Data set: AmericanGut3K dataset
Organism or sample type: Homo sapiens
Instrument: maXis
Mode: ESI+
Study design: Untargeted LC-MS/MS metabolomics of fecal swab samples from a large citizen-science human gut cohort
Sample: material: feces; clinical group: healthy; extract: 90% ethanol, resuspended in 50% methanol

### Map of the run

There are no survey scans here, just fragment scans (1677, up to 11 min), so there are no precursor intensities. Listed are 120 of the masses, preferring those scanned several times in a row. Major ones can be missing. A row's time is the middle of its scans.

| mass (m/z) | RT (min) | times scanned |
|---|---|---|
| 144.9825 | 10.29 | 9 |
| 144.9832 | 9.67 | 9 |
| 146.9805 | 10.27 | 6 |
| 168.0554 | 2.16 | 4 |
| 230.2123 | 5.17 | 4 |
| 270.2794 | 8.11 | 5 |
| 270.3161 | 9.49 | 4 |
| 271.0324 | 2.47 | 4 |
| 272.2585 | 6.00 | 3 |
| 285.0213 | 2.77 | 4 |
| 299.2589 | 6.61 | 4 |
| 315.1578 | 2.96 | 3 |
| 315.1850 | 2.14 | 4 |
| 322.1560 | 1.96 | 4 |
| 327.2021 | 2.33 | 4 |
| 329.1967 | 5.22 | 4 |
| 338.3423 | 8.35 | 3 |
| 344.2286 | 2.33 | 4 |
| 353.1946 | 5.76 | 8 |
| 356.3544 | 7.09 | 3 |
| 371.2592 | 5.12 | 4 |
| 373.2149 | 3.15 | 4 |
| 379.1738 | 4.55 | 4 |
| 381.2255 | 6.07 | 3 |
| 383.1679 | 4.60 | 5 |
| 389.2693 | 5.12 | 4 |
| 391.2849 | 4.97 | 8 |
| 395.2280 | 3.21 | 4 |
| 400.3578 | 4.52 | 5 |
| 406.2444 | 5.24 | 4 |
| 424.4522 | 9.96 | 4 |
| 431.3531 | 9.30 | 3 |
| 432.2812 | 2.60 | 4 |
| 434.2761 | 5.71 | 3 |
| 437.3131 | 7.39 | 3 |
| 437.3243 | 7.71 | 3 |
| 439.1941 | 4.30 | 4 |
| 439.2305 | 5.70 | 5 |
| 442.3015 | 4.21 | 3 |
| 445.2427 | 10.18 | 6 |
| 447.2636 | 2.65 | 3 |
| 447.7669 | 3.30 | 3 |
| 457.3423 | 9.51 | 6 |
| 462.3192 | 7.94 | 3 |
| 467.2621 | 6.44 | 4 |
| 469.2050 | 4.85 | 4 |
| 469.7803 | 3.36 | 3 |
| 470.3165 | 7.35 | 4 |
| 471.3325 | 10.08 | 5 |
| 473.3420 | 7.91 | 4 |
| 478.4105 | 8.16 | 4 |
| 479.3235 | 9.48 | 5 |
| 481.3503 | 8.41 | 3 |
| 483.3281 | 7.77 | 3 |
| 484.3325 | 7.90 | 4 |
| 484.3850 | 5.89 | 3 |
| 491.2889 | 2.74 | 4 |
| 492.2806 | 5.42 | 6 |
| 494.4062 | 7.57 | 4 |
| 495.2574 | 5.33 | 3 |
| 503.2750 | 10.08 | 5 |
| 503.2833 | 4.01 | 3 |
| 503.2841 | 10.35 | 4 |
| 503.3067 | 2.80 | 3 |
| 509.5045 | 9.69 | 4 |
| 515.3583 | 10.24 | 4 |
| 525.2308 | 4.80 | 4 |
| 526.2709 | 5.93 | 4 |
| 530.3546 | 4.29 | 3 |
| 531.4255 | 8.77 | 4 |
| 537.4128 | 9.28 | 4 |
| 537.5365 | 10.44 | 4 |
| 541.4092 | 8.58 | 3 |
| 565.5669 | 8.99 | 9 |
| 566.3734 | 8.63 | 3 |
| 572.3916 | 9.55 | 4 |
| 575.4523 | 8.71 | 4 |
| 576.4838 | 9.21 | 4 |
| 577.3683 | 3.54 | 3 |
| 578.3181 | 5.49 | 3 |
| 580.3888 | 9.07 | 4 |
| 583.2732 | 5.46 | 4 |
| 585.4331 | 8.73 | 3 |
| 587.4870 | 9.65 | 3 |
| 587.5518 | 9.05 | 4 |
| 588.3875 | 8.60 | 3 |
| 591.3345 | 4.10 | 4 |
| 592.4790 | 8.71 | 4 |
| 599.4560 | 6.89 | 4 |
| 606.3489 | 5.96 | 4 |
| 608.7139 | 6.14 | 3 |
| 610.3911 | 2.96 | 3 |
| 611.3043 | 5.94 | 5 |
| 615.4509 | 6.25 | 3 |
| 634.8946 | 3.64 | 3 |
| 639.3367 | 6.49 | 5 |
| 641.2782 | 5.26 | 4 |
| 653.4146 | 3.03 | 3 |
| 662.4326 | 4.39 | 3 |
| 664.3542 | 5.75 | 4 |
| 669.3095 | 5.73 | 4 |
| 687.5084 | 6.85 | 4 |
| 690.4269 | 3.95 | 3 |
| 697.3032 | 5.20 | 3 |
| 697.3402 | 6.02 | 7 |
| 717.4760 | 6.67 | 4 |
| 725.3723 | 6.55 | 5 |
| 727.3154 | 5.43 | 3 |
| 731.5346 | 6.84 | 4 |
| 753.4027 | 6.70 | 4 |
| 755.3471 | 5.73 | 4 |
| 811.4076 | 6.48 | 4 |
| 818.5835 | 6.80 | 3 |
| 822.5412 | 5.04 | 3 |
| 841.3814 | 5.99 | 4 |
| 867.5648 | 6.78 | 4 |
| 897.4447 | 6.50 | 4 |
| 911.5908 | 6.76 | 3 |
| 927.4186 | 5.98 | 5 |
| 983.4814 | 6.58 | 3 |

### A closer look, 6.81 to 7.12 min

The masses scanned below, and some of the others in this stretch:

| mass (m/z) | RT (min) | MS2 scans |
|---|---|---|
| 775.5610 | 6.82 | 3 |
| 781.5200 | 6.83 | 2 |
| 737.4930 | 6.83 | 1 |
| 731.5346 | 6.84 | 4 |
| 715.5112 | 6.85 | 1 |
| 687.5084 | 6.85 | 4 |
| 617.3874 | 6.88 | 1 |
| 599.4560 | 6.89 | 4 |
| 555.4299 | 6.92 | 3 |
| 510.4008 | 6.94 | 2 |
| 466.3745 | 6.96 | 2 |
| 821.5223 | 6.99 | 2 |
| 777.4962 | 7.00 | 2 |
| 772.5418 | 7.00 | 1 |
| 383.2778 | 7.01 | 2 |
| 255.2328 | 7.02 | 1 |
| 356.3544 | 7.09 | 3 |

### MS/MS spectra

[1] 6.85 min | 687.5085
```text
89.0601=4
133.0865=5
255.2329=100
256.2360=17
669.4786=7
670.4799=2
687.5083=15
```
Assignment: Tentative composition C35H73O12+. What was isolated is the M+2 isotope of that ion.

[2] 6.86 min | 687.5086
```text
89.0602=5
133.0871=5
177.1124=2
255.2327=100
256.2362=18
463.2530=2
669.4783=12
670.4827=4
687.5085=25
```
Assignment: Ion C35H73O12+, likely [M+H]+ of C35H72O12; structure open. Class: Organooxygen compounds. What was isolated is the M+2 isotope of that ion.

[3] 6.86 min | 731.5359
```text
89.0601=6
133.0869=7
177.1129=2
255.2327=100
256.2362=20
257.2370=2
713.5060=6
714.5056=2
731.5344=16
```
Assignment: Tentative composition C37H77O13+. What was isolated is the M+2 isotope of that ion.

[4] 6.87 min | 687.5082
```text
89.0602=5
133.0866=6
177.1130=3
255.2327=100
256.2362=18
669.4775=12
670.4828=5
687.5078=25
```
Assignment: Ion C35H73O12+, likely [M+H]+ of C35H72O12; structure open. Class: Organooxygen compounds. What was isolated is the M+2 isotope of that ion.

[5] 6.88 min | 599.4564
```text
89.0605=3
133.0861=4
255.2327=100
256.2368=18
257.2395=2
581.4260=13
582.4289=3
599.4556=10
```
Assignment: Tentative composition C31H65O10+. What was isolated is the M+2 isotope of that ion.

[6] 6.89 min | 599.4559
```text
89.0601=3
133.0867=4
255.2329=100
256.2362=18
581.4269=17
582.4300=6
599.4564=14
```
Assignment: Tentative composition C31H65O10+. What was isolated is the M+2 isotope of that ion.

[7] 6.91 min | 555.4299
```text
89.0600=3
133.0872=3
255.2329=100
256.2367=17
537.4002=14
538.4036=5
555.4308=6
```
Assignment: Tentative formulas, best first: C30H59N4O3S+, score 0.09.

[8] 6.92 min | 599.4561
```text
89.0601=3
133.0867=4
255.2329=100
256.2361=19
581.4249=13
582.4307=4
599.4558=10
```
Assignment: Tentative composition C31H65O10+. What was isolated is the M+2 isotope of that ion.

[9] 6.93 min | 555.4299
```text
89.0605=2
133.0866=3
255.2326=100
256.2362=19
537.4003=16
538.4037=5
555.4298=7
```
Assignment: Tentative formulas, best first: C30H59N4O3S+, score 0.14.

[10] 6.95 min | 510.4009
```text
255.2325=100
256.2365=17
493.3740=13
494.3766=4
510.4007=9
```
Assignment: Tentatively CCCCCCCCCCCCCC(=O)OCCOCCOCCOCCOCCOCCO or a related isomer (C26H52O8, [M+NH4]+).
Assigned peaks: 255.2325 C16H31O2+; 493.3740 C26H53O8+ (loss of NH3); 510.4007 C26H56NO8+ (precursor)

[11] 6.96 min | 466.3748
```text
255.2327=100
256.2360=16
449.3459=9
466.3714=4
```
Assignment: Tentatively CCCCCCCCCCCCCC(=O)OCCOCCOCCOCCOCCO or a related isomer (C24H48O7, [M+NH4]+).
Assigned peaks: 255.2327 C16H31O2+; 449.3459 C24H49O7+ (loss of NH3); 466.3714 C24H52NO7+ (precursor)

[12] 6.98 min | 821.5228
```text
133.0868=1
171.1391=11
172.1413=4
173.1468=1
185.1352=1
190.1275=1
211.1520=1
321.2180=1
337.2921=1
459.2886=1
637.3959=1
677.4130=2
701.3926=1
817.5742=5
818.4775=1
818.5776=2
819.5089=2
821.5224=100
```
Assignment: Tentative composition C40H78NaO15+. This scan alone may not settle the call.

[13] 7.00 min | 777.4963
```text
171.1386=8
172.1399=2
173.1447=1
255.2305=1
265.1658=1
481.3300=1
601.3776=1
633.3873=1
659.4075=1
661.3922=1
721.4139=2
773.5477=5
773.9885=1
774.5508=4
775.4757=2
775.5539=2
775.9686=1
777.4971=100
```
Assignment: Tentative composition C38H74NaO14+.

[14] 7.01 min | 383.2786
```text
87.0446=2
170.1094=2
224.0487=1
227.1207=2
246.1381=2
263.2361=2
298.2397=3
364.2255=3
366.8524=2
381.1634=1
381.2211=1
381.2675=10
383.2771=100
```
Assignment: Tentative composition C22H39O5+. This scan alone may not settle the call.

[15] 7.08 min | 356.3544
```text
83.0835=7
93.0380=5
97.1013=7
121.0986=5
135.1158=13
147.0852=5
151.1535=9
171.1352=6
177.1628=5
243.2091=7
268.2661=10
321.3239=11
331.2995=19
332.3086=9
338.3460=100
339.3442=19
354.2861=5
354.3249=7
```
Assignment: Ion formula C22H46NO2+; adduct and structure open. This scan alone may not settle the call.

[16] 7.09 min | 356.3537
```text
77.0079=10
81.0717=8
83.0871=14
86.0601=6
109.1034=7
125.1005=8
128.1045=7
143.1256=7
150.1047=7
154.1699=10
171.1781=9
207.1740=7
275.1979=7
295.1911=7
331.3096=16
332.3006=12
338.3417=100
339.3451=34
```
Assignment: Ion C22H46NO2+, likely [M+H]+ of C22H45NO2; structure open.
Assigned peaks: 86.0601 C4H8NO+; 338.3417 C22H44NO+ (loss of H2O)

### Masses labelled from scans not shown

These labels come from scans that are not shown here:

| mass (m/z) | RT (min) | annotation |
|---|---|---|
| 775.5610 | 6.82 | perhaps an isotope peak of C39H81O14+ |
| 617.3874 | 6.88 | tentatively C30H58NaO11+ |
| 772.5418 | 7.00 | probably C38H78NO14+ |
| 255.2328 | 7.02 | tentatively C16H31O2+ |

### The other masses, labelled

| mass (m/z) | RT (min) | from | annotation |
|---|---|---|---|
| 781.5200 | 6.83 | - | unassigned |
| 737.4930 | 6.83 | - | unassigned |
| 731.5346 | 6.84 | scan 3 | perhaps an isotope peak of C37H77O13+ |
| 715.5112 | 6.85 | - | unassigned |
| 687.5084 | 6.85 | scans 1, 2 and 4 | perhaps an isotope peak of C35H73O12+ |
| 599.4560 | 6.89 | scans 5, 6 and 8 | perhaps an isotope peak of C31H65O10+ |
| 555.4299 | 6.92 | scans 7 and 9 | unassigned |
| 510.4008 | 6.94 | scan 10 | tentatively CCCCCCCCCCCCCC(=O)OCCOCCOCCOCCOCCOCCO or an isomer, C26H52O8 [M+NH4]+, usually a lab contaminant |
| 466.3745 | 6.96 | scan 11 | tentatively CCCCCCCCCCCCCC(=O)OCCOCCOCCOCCOCCO or an isomer, C24H48O7 [M+NH4]+, usually a lab contaminant |
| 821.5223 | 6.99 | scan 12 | tentatively C40H78NaO15+ |
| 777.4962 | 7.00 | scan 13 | tentatively C38H74NaO14+ |
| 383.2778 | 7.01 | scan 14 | tentatively C22H39O5+ |
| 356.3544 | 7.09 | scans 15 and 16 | probably C22H45NO2 [M+H]+ |